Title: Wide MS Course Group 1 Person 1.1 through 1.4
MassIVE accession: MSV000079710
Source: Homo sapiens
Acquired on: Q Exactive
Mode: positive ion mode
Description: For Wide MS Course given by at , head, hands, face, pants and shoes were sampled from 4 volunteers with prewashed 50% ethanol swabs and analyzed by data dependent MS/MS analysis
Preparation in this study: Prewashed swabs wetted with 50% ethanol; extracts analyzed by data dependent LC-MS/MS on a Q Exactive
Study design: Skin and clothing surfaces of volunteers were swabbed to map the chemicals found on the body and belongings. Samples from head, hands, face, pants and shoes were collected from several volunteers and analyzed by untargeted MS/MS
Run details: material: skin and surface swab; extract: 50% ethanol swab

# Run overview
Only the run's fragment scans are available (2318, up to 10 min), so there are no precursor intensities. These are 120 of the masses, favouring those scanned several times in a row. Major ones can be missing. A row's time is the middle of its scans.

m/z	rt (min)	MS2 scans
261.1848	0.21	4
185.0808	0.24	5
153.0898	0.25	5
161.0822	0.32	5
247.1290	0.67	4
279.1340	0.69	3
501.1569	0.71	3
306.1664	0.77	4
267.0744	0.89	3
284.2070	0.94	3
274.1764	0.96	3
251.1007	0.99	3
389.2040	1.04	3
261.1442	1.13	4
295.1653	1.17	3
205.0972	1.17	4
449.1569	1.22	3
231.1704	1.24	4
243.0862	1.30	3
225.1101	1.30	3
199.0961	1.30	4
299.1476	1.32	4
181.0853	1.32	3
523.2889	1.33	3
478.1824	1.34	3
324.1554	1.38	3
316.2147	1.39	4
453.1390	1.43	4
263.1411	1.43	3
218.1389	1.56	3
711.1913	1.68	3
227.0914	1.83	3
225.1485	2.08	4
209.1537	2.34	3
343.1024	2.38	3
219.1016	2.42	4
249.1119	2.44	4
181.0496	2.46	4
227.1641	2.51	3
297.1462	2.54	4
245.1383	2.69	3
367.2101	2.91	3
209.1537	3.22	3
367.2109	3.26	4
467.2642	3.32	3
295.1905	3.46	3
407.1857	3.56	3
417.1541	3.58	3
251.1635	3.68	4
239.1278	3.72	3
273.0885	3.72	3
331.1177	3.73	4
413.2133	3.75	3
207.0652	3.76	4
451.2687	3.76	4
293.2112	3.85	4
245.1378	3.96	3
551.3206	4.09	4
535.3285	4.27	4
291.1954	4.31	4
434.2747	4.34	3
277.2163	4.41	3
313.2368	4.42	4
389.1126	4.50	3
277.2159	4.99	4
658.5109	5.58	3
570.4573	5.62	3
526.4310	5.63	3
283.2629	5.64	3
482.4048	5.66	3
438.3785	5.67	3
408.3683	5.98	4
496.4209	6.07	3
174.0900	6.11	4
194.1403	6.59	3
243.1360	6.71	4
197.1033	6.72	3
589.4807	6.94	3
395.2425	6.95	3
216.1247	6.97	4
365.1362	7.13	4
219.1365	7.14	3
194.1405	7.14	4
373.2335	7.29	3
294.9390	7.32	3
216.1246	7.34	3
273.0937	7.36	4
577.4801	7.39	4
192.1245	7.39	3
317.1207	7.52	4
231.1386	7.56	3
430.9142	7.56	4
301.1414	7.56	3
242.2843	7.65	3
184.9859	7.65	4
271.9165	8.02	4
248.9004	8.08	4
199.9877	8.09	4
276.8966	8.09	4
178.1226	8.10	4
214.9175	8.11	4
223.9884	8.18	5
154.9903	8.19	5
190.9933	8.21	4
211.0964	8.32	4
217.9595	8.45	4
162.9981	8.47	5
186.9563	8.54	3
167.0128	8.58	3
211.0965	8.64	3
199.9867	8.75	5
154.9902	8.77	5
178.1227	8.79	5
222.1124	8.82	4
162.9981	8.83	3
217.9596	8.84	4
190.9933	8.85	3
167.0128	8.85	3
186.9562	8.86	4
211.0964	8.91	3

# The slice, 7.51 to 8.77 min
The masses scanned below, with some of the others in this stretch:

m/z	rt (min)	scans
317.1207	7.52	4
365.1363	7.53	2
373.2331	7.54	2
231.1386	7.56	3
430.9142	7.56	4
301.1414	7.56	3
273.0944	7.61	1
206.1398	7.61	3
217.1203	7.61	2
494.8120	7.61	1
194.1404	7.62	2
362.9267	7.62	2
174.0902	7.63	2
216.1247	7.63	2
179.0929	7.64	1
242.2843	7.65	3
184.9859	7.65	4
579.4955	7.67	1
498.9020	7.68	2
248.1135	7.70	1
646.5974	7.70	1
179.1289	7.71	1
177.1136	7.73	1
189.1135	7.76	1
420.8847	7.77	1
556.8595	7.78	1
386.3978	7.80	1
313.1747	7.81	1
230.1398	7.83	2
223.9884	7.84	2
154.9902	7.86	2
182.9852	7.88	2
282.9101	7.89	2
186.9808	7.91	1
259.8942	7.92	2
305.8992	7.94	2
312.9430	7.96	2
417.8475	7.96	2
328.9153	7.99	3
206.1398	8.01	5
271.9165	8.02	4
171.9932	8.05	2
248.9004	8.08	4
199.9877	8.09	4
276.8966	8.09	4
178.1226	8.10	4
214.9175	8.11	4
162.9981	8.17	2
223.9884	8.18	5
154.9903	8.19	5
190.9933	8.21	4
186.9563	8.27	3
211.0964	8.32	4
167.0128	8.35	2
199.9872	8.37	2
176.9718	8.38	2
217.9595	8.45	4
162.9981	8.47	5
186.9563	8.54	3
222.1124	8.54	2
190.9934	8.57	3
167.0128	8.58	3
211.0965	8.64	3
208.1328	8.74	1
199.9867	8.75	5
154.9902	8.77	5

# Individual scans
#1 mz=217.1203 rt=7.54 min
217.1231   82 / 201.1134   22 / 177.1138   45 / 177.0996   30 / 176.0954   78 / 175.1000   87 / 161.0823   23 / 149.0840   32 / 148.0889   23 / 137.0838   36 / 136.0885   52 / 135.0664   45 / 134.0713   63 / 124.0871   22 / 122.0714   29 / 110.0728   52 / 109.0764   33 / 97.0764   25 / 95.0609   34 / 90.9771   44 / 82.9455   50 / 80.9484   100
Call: Small ions: 161.0823 C8H9N4+, 134.0713 C7H8N3+, 109.0764 C6H9N2+, 97.0764 C5H9N2+, 95.0609 C5H7N2+.

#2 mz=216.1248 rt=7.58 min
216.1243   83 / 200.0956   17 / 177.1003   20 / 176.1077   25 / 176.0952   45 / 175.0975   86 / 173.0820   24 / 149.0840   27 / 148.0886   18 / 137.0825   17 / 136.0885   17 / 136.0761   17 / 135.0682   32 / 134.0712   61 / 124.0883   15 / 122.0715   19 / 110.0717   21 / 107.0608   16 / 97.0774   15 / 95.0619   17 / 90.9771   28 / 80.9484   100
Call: Ion formula probably C11H14N5+. This ion alone may not settle the call.

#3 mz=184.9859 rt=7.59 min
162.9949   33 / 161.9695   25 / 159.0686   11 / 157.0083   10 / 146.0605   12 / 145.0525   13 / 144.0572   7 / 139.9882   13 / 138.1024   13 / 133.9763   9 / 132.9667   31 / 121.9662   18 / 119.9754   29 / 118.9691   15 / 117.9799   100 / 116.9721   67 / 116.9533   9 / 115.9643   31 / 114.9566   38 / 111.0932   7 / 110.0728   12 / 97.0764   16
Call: Likely inorganic or metal-containing ion.

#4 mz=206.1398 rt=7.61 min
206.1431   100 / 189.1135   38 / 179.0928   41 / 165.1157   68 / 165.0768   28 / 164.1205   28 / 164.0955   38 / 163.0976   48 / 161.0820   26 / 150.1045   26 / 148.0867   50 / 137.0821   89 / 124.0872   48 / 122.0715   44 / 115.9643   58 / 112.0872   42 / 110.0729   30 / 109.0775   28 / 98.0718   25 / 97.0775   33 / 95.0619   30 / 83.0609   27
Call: Precursor loses NH3 to 189.1135, C2H7N to 161.0820. Small ions: 148.0867 C8H10N3+, 83.0609 C4H7N2+.

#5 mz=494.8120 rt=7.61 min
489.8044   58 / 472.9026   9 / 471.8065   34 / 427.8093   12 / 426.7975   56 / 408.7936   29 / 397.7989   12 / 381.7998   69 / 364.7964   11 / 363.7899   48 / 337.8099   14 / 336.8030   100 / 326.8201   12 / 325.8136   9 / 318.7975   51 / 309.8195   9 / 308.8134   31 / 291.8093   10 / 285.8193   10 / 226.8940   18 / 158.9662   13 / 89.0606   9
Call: Likely inorganic or metal-containing ion.

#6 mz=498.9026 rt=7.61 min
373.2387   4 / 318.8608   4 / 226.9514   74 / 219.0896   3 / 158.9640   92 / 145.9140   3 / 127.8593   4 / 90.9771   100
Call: Likely salt cluster ion.

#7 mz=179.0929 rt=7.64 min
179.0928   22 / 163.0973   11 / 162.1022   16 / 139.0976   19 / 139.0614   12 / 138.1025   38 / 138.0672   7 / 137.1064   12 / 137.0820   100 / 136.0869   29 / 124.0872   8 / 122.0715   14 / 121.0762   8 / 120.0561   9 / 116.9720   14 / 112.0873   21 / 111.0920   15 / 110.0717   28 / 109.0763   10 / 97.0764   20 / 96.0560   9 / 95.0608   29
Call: Ion C8H11N4O+, likely [M+H]+ of C8H10N4O; structure open.
Annotated peaks: 179.0928 precursor | 139.0614 C5H7N4O+ (loss of C3H4) | 138.0672 C6H8N3O+ (loss of C2H3N) | 137.0820 C6H9N4+ (loss of C2H2O) | 136.0869 C7H10N3+ (loss of HNCO) | 124.0872 C6H10N3+ (loss of C2HNO) | 122.0715 C6H8N3+ (loss of C2H3NO) | 121.0762 C7H9N2+ (loss of CH2N2O) | 120.0561 C6H6N3+ (loss of C2H5NO) | 112.0873 C5H10N3+ (loss of C3HNO) | 111.0920 C6H11N2+ (loss of C2N2O) | 110.0717 C5H8N3+ (loss of C3H3NO) | 109.0763 C6H9N2+ (loss of C2H2N2O) | 97.0764 C5H9N2+ (loss of C3H2N2O) | 96.0560 C4H6N3+ (loss of C4H5NO) | 95.0608 C5H7N2+ (loss of C3H4N2O)

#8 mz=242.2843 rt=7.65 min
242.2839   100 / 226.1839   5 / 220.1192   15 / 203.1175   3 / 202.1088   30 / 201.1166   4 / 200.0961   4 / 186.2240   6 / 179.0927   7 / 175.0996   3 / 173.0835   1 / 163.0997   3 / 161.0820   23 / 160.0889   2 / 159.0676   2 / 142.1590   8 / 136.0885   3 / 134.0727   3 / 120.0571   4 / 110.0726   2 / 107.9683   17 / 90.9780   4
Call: Ion formula probably C16H36N+.

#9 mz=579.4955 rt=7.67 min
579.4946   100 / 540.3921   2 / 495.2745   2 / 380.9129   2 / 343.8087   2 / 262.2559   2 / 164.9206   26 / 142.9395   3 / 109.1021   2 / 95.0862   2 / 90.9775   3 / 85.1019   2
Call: Ion formula probably C34H68NaO5+. This ion alone may not settle the call.

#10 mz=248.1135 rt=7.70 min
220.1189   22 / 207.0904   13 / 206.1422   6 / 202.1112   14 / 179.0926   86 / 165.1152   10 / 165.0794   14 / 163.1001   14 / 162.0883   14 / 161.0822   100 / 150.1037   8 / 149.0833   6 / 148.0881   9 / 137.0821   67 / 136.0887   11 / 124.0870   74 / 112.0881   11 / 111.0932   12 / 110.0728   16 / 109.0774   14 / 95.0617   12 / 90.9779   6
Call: Ion formula probably C11H14N5O2+.
Annotated peaks: 220.1189 C10H14N5O+ (loss of CO) | 179.0926 C8H11N4O+ (loss of C3H3NO) | 165.0794 C9H11NO2+• | 161.0822 C8H9N4+ (loss of C3H5NO2) | 137.0821 C6H9N4+ | 124.0870 C6H10N3+

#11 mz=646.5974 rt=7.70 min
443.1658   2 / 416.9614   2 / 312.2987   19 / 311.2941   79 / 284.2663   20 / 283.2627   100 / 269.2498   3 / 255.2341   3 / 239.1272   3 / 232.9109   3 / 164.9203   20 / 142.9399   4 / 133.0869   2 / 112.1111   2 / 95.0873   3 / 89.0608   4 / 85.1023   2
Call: Formula candidates: C38H80NO6+ 0.51. The first would be C38H76O6 as [M+NH4]+. Assuming C38H80NO6+: assigned ions: 311.2941 C20H39O2+, 283.2627 C18H35O2+.

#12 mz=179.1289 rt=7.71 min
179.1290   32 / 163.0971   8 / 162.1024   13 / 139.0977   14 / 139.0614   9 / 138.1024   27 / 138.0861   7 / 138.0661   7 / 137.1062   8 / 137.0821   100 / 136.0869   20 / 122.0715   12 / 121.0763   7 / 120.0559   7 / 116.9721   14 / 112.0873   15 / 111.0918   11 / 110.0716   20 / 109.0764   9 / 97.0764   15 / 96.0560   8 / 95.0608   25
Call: The ion is C9H15N4+.
Annotated peaks: 179.1290 precursor | 163.0971 C8H11N4+ (loss of CH4) | 162.1024 C9H12N3+ (loss of NH3) | 139.0977 C6H11N4+ (loss of C3H4) | 138.1024 C7H12N3+ (loss of C2H3N) | 137.0821 C6H9N4+ (loss of C3H6) | 136.0869 C7H10N3+ (loss of C2H5N) | 122.0715 C6H8N3+ (loss of C3H7N) | 121.0763 C7H9N2+ (loss of C2H6N2) | 120.0559 C6H6N3+ (loss of C3H9N) | 112.0873 C5H10N3+ (loss of C4H5N) | 111.0918 C6H11N2+ (loss of C3H4N2) | 110.0716 C5H8N3+ (loss of C4H7N) | 109.0764 C6H9N2+ (loss of C3H6N2) | 97.0764 C5H9N2+ (loss of C4H6N2) | 96.0560 C4H6N3+ (loss of C5H9N) | 95.0608 C5H7N2+ (loss of C4H8N2)

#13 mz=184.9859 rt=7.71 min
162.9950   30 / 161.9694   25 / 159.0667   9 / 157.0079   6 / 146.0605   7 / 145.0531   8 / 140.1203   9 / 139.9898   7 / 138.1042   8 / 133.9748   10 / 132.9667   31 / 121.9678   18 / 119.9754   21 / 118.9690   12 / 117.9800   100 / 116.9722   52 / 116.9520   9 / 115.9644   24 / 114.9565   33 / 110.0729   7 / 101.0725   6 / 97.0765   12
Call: Likely inorganic or metal-containing ion.

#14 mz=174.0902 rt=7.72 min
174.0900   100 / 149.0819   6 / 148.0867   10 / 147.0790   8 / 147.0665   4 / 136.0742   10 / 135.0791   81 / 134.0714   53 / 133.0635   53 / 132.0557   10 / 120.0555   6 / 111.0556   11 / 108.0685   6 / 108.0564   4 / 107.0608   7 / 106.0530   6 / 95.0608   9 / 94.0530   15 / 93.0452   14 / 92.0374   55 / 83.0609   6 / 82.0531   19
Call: Precursor loses HCN to 147.0790. Small ions: 134.0714 C7H8N3+, 132.0557 C7H6N3+, 120.0555 C6H6N3+, 107.0608 C6H7N2+.

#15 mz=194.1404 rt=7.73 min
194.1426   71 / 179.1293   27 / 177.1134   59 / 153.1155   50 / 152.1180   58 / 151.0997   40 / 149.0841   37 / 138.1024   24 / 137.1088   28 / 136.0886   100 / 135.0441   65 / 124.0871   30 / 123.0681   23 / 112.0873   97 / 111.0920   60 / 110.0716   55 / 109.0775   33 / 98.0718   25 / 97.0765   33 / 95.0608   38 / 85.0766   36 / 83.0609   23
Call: Precursor loses NH3 to 177.1134. Small ions: 152.1180 C8H14N3+, 138.1024 C7H12N3+, 111.0920 C6H11N2+, 97.0765 C5H9N2+, 95.0608 C5H7N2+, 85.0766 C4H9N2+, 83.0609 C4H7N2+.

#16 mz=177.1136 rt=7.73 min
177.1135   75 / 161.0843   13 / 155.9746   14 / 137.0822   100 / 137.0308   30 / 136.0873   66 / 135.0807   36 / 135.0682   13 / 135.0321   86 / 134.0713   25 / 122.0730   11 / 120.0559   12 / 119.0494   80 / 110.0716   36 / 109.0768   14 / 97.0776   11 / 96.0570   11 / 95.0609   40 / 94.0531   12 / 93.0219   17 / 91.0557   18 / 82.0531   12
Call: The ion is C9H13N4+. A better scan would help confirm this.

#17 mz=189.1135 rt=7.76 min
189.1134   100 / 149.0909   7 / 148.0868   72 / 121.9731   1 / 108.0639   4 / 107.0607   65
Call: The ion is C10H13N4+.
Annotated peaks: 189.1134 precursor | 148.0868 C8H10N3+ (loss of C2H3N) | 107.0607 C6H7N2+ (loss of C4H6N2)

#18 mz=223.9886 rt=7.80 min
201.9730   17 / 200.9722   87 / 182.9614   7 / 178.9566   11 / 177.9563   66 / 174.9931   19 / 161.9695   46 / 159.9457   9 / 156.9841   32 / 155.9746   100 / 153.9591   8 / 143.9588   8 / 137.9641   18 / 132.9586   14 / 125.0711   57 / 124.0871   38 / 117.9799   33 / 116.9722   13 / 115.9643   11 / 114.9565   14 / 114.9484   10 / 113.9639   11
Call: Likely inorganic or metal-containing ion.

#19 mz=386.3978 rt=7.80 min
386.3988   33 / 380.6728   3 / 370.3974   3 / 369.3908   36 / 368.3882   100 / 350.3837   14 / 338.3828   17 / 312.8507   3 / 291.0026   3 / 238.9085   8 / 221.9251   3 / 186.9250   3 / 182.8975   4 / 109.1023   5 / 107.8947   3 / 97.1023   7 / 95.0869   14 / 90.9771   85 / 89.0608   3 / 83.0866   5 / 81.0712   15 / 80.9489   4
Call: Ion formula probably C24H52NO2+.

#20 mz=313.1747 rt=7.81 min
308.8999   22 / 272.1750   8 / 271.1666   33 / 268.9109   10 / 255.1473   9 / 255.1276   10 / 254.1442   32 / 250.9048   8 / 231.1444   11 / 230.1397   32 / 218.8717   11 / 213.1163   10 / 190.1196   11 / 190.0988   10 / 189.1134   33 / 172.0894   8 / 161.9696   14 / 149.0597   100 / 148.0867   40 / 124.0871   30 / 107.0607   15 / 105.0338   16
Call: Small ions: 148.0867 C8H10N3+, 107.0607 C6H7N2+.

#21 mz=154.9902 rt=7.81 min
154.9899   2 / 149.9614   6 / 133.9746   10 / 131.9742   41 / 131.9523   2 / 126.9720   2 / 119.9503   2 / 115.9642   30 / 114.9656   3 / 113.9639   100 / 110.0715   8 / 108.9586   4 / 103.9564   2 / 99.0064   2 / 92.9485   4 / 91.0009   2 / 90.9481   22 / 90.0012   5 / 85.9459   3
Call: Likely inorganic or metal-containing ion.

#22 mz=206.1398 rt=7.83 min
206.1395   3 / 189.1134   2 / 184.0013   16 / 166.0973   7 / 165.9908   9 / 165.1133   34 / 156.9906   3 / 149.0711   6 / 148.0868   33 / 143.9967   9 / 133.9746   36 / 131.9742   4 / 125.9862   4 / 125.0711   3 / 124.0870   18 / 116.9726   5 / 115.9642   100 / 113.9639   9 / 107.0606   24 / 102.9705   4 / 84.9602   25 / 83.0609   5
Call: The ion is C10H16N5+. A better scan would help confirm this. Much of the strong signal is not assigned to this ion.

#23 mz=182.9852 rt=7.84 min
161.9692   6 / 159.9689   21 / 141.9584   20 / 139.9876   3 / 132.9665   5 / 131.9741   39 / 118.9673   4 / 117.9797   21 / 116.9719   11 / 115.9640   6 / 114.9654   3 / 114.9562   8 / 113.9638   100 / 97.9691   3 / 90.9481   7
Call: Likely inorganic or metal-containing ion.

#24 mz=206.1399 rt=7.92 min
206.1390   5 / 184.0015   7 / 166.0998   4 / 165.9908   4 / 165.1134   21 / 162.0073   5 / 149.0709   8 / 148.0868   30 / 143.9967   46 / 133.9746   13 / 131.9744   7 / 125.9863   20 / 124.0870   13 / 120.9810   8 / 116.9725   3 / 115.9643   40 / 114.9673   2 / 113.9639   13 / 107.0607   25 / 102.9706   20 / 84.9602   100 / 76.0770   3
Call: The ion is C10H16N5+. A better scan would help confirm this. Much of the strong signal is not assigned to this ion.

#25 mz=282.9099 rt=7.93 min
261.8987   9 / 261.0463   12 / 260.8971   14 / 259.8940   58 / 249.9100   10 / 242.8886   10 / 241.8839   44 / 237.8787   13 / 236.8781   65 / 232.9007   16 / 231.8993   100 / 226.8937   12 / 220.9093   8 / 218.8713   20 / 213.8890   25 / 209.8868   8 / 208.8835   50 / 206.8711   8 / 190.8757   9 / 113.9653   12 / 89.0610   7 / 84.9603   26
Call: Likely inorganic or metal-containing ion.

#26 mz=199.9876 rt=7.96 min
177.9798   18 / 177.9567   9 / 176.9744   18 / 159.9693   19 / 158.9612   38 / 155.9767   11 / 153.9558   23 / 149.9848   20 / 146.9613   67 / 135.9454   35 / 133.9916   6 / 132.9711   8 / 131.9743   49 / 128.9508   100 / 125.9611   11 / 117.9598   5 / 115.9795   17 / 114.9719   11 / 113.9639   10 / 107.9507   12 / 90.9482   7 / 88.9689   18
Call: Likely inorganic or metal-containing ion.

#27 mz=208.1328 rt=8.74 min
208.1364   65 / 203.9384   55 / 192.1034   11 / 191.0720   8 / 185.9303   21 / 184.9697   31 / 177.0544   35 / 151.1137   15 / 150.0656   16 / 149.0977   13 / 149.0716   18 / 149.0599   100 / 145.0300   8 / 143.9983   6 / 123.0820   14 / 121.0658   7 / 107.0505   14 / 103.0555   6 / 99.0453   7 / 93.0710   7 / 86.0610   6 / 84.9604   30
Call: Precursor loses C3H9N to 149.0599.

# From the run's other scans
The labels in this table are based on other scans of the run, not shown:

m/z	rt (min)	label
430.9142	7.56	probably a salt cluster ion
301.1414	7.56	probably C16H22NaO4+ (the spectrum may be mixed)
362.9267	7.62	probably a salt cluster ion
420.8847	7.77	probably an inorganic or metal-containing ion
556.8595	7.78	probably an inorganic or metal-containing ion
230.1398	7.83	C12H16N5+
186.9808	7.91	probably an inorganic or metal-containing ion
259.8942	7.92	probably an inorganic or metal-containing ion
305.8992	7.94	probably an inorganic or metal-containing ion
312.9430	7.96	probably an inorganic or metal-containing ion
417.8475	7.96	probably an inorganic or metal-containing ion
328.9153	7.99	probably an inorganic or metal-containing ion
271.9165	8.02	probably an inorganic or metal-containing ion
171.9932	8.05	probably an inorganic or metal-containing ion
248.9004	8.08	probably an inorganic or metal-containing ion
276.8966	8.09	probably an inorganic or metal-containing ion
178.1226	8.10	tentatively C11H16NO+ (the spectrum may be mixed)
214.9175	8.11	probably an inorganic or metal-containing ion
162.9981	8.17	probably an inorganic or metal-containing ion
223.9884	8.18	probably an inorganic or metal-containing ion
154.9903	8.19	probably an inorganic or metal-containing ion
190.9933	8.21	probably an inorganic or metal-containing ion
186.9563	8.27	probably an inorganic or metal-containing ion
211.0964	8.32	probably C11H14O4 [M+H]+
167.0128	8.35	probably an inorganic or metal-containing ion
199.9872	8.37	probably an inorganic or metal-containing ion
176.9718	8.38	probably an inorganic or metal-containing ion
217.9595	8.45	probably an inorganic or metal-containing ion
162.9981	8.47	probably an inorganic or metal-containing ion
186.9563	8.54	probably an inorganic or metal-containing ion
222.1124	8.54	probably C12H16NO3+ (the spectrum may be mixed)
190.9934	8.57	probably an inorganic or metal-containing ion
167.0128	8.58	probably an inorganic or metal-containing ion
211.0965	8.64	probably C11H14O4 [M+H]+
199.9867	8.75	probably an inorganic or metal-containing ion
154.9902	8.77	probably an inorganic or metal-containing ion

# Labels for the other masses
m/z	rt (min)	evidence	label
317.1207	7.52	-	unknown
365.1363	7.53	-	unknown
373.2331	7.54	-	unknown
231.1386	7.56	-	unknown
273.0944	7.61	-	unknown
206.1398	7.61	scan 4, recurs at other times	unknown (perhaps background, or a peak's tail)
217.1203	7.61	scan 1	unknown
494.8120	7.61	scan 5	probably an inorganic or metal-containing ion
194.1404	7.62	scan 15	unknown
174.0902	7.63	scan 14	unknown
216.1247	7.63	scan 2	tentatively C11H14N5+
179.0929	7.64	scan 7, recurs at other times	probably C8H10N4O [M+H]+ (perhaps background, or a peak's tail)
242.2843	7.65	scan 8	tentatively C16H36N+
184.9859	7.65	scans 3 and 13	probably an inorganic or metal-containing ion
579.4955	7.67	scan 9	tentatively C34H68NaO5+
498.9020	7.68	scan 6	probably a salt cluster ion
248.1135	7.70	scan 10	tentatively C11H14N5O2+
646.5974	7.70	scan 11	unknown
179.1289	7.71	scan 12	C9H15N4+
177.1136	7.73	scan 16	probably C9H13N4+
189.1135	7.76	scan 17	C10H13N4+
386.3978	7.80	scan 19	tentatively C24H52NO2+
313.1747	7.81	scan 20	unknown
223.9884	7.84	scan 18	probably an inorganic or metal-containing ion
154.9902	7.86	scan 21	probably an inorganic or metal-containing ion
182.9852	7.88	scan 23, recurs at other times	probably an inorganic or metal-containing ion (perhaps background, or a peak's tail)
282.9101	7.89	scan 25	probably an inorganic or metal-containing ion
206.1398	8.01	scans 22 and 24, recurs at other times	probably C10H16N5+ (the spectrum may be mixed) (perhaps background, or a peak's tail)
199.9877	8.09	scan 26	probably an inorganic or metal-containing ion
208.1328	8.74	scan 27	unknown